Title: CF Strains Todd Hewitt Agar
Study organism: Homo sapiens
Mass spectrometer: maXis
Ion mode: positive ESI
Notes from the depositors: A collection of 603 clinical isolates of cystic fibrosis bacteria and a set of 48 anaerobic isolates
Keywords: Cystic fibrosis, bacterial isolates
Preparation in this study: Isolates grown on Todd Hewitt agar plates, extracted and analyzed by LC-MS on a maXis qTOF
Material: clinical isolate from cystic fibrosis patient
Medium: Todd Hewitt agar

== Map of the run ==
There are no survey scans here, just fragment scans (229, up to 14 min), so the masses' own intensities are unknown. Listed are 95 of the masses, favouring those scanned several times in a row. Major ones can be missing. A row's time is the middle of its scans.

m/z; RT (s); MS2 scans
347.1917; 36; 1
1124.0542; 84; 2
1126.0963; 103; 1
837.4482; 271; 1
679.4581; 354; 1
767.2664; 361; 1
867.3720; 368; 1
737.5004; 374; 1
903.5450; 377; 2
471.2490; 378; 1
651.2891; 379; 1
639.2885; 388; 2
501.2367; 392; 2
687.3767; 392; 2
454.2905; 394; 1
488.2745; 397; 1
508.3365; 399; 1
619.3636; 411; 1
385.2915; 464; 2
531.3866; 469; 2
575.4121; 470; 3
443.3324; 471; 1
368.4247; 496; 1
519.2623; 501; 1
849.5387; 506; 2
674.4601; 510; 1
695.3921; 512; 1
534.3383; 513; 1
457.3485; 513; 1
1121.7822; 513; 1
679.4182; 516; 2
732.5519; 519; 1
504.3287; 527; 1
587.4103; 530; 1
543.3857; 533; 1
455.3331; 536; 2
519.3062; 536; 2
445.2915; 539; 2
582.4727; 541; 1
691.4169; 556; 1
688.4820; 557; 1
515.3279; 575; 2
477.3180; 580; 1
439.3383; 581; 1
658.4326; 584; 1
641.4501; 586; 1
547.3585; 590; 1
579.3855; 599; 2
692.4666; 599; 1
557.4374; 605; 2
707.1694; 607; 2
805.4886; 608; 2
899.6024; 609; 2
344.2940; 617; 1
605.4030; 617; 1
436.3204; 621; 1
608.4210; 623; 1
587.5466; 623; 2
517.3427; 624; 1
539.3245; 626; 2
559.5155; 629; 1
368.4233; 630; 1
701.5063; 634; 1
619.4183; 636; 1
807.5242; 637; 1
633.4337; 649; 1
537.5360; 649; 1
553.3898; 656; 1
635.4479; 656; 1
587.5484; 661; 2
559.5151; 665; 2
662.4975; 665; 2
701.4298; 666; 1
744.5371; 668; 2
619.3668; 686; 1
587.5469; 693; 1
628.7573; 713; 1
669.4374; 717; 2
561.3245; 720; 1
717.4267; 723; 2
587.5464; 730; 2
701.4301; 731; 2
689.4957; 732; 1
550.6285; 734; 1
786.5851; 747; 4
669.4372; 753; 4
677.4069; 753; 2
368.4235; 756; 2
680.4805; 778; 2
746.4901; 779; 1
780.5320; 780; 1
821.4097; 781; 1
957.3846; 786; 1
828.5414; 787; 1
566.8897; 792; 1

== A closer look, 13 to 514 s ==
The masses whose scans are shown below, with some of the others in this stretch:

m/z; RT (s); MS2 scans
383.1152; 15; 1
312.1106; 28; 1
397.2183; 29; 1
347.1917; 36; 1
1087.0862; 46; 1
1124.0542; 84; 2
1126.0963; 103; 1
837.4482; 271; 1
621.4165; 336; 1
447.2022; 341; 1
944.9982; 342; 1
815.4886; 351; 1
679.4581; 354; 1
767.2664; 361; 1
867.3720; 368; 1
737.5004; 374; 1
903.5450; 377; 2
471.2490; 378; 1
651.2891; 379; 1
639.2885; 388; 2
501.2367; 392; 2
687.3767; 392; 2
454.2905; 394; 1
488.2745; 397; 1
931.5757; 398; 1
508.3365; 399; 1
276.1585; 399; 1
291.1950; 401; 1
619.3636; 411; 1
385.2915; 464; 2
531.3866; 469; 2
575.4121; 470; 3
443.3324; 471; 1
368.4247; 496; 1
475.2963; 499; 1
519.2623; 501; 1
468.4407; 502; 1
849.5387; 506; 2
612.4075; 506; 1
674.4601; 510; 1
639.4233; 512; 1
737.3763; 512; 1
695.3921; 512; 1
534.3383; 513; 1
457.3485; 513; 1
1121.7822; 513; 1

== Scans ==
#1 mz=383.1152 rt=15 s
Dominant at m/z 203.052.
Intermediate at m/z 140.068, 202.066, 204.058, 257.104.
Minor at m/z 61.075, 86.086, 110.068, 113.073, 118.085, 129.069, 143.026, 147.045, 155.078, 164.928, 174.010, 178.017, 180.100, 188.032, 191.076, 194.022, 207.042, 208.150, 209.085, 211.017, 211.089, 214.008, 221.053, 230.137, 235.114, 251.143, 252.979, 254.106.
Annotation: Precursor loses C6H12O6 to 203.052. Best ion formula, uncertain: C12H24NaO12+. This scan alone may not settle the call. (p = 0.90)

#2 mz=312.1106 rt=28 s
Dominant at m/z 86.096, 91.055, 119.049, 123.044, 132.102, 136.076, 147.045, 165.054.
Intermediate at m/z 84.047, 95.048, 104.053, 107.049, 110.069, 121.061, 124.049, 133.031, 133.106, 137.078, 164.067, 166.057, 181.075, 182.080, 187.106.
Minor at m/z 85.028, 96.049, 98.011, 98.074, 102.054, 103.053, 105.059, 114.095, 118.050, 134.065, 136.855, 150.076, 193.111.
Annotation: Low-mass fragments fit 102.054 C4H8NO2+, 91.055 C7H7+, 86.096 C5H12N+. Commonly read as 91.055 (benzyl or tropylium), 86.096 (leucine or isoleucine immonium), though other structures fit.

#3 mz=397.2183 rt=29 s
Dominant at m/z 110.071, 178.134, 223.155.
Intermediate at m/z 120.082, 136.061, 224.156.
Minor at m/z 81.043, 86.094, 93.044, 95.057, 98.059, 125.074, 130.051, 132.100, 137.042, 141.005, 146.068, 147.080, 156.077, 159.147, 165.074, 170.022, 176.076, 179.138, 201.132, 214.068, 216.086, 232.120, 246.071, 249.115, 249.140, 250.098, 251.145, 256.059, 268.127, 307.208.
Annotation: Tentatively CC(C)CC(NC(=O)C(N)Cc1cnc[nH]1)C(=O)NC(CCC(N)=O)C(=O)O or a related isomer (C17H28N6O5, [M+H]+). (p = 0.51). Class: Polypeptides. This scan alone may not settle the call.
Candidates for C17H28N6O5 [M+H]+, with the chance of each:
- CC(C)CC(NC(=O)C(N)Cc1cnc[nH]1)C(=O)NC(CCC(N)=O)C(=O)O, p=8%
- CCC(C)C(NC(=O)C(N)Cc1cnc[nH]1)C(=O)NC(CCC(N)=O)C(=O)O, p=3%
- none of these, p=89%

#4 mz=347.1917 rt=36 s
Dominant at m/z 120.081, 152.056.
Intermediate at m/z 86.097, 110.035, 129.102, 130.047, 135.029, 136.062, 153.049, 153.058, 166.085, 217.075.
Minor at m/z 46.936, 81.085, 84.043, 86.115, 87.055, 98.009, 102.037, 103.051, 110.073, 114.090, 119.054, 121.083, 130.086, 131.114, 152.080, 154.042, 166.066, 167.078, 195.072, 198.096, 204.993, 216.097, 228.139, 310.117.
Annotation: Best ion formula, uncertain: C14H27N4O6+. This spectrum alone may not be enough to confirm it. (p = 0.60)

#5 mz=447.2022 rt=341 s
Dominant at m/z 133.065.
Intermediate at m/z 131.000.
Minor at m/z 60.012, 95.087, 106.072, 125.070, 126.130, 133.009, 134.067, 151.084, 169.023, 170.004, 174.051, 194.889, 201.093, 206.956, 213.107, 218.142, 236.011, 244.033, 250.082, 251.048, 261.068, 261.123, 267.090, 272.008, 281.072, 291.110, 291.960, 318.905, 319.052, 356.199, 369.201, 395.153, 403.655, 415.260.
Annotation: Best ion formula, uncertain: C24H31O8+. This scan alone may not settle the call. (p = 0.80)

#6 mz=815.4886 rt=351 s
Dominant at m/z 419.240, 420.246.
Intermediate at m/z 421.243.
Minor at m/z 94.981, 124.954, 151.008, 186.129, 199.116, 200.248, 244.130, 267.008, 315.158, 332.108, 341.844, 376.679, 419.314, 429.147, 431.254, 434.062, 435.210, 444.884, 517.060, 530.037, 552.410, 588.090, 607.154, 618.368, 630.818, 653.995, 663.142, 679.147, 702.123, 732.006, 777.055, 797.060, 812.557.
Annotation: Best ion formula, uncertain: C44H72NaO12+. (p = 0.54)

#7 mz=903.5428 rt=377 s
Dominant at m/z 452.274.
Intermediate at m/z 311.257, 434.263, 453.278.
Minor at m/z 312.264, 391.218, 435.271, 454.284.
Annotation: Best ion formula, uncertain: C42H85N2O14P2+. (p = 0.82)

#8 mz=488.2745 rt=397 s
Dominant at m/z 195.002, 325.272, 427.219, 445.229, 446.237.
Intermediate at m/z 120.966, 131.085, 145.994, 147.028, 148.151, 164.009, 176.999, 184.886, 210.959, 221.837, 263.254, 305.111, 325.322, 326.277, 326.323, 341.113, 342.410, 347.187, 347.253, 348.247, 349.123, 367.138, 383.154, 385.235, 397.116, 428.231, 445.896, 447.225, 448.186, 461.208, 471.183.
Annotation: Precursor loses C2H8NO4P to 347.253. Likely the lipid LPE 17:1 (C22H44NO7P, [M+Na]+). (p = 0.75)

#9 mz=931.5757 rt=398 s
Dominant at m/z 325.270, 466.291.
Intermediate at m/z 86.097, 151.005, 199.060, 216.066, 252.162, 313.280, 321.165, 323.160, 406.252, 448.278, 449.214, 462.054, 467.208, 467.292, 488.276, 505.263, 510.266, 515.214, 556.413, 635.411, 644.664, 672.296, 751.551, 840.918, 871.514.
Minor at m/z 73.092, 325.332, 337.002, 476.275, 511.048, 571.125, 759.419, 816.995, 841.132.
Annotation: Elutes with scan 8, and the two masses fit one molecule, C22H44NO7P, as [M+Na]+ there and [2M+H]+ here. The ion is then C44H89N2O14P2+.

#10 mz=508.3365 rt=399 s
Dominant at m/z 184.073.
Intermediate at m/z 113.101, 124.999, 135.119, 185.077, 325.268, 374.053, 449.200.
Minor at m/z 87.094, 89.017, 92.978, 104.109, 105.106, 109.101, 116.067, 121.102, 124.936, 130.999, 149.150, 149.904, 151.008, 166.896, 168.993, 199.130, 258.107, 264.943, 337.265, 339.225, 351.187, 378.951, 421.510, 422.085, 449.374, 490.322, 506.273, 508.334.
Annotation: Peaks explained: 184.073 C5H15NO4P+, 124.999 C2H6O4P+, 109.101 C8H13+. Tentatively the lipid LPC 17:1 (C25H50NO7P, [M+H]+). (p = 0.65)

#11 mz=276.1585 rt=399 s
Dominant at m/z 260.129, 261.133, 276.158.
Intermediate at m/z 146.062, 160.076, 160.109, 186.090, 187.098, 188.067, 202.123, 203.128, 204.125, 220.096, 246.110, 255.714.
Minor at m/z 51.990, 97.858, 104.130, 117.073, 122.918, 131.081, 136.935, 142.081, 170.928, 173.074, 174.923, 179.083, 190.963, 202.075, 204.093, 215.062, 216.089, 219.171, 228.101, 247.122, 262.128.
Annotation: Precursor loses C4H8 to 220.096. Assigned ions: 260.129 C15H18NO3+, 246.110 C14H16NO3+, 160.076 C10H10NO+. C16H22NO3+; most likely C16H21NO3 as [M+H]+. No structure assigned. (p = 0.81)

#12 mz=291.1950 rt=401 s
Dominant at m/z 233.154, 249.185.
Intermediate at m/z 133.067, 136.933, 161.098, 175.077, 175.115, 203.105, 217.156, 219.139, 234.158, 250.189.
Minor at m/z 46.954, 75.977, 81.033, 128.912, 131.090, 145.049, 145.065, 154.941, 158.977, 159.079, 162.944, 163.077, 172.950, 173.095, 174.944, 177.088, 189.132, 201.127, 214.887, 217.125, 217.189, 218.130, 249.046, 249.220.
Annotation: Precursor loses C2H2O to 249.185. Best ion formula, uncertain: C18H27O3+. (p = 0.84)

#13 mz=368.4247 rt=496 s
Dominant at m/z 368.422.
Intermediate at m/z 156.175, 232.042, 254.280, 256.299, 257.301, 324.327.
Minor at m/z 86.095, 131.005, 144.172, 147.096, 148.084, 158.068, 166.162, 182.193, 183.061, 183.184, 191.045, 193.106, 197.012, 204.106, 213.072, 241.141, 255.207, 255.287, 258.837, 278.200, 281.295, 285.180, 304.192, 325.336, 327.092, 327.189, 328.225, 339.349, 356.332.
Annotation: C25H54N+; most likely C25H54N as [M]+. No structure assigned.

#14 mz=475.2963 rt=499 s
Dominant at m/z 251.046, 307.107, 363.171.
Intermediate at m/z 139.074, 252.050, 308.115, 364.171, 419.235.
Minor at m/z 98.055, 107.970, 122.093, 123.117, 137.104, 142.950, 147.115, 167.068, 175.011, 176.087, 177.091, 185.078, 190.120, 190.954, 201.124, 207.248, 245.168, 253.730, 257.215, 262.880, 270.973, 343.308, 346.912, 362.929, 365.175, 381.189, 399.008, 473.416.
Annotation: Precursor loses C4H8 to 419.235. Fragments: 419.235 C24H36O4P+, 363.171 C20H28O4P+, 307.107 C16H20O4P+, 251.046 C12H12O4P+, 123.117 C9H15+. [M+H]+ of C28H43O4P; best candidate, uncertain: bis(2,4-ditert-butylphenyl) hydrogen phosphate, CC(C)(C)c1ccc(OP(=O)(O)Oc2ccc(C(C)(C)C)cc2C(C)(C)C)c(C(C)(C)C)c1. (p = 0.63). Class: Organic phosphoric acids and derivatives.
Candidates for C28H43O4P [M+H]+, with the chance of each:
- bis(2,4-ditert-butylphenyl) hydrogen phosphate, CC(C)(C)c1ccc(OP(=O)(O)Oc2ccc(C(C)(C)C)cc2C(C)(C)C)c(C(C)(C)C)c1, p=63%
- none of these, p=37%

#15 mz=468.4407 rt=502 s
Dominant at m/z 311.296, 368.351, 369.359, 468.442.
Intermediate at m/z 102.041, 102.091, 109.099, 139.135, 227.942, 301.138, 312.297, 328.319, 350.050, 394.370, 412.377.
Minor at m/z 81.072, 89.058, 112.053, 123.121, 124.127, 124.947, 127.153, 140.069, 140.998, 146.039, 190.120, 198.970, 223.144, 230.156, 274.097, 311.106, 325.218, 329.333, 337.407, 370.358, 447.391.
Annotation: Precursor loses C4H8 to 412.377. Assigned ions: 368.351 C23H46NO2+, 328.319 C20H42NO2+, 311.296 C20H39O2+, 102.091 C5H12NO+. Best ion formula, uncertain: C29H58NO3+. (p = 0.83)

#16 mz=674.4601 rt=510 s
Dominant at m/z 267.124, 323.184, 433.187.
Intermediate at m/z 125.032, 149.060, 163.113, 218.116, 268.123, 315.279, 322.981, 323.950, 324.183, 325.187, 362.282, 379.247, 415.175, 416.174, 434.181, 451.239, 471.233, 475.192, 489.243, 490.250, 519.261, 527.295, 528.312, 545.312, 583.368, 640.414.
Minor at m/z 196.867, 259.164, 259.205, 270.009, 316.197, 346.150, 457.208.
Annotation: Fragment formulas: 640.414 C38H58NO7+, 545.312 C31H45O8+, 489.243 C27H37O8+, 433.187 C23H29O8+, 379.247 C22H35O5+, 323.184 C18H27O5+. Best ion formula, uncertain: C39H64NO8+. (p = 0.78)

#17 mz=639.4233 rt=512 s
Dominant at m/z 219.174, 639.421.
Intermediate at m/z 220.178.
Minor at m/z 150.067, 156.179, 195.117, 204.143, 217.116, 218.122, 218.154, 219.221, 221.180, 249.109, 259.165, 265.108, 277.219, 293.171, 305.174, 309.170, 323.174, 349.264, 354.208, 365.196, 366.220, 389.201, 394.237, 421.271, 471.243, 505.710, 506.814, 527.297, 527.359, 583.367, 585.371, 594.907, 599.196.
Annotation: Best ion formula, uncertain: C39H59O7+. This ion alone may not settle the call. (p = 0.57)

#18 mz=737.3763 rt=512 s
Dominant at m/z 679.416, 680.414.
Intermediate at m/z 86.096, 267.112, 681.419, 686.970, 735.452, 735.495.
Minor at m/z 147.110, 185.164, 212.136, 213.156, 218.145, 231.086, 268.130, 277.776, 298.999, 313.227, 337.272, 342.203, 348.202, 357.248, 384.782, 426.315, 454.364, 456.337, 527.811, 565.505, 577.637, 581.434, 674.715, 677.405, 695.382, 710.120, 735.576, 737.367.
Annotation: Low-mass fragments fit 86.096 C5H12N+. Commonly read as 86.096 (leucine or isoleucine immonium), though other structures fit.

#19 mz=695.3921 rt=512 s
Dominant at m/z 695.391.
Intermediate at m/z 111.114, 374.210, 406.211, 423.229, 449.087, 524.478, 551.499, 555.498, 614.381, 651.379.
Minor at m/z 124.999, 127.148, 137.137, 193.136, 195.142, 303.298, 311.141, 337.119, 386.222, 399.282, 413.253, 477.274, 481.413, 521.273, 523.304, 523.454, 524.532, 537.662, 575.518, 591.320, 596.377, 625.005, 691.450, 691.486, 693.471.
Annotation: Best ion formula, uncertain: C39H60KO8+. This ion alone may not settle the call.

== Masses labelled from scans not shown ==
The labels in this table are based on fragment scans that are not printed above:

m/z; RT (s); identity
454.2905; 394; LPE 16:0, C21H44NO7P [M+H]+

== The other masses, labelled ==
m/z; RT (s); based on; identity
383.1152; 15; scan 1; tentatively C12H24NaO12+
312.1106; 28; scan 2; not assigned
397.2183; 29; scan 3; tentatively CC(C)CC(NC(=O)C(N)Cc1cnc[nH]1)C(=O)NC(CCC(N)=O)C(=O)O or an isomer, C17H28N6O5 [M+H]+
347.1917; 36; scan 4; tentatively C14H27N4O6+
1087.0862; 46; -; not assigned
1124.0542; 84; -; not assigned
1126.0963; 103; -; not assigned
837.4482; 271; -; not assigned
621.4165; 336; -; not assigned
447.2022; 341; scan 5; tentatively C24H31O8+
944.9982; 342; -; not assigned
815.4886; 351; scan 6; tentatively C44H72NaO12+
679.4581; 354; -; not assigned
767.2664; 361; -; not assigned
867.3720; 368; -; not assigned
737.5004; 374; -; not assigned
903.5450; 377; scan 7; tentatively C42H85N2O14P2+
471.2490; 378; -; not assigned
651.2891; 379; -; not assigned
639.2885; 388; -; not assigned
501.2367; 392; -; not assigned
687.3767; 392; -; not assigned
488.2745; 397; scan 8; likely LPE 17:1, C22H44NO7P [M+Na]+, often an added standard
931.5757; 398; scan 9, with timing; probably [2M+H]+ of the molecule that gives 488.2745 (likely LPE 17:1), often an added standard
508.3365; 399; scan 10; tentatively LPC 17:1, C25H50NO7P [M+H]+
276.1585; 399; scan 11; probably C16H21NO3 [M+H]+
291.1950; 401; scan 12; tentatively C18H27O3+
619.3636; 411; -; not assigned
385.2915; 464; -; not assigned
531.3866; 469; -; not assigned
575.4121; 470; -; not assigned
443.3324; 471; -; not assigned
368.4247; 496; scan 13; probably C25H54N [M]+
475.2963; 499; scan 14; tentatively bis(2,4-ditert-butylphenyl) hydrogen phosphate, C28H43O4P [M+H]+, usually a lab contaminant
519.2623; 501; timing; probably [M+2Na-H]+ of the molecule that gives 475.2963 (C28H43O4P), usually a lab contaminant
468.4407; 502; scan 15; tentatively C29H58NO3+
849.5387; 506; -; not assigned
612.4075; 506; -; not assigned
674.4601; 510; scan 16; tentatively C39H64NO8+
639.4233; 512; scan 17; tentatively C39H59O7+
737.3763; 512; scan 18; not assigned
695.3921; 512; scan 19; tentatively C39H60KO8+
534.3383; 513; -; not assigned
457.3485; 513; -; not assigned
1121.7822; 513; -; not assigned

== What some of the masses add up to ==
- At 397 s, 2 masses probably come from one molecule, likely LPE 17:1 (C22H44NO7P), often an added standard: 488.2745 [M+Na]+ and 931.5757 [2M+H]+.
- At 499 s, 2 masses probably come from one molecule, tentatively bis(2,4-ditert-butylphenyl) hydrogen phosphate (C28H43O4P), usually a lab contaminant: 475.2963 [M+H]+ and 519.2623 [M+2Na-H]+.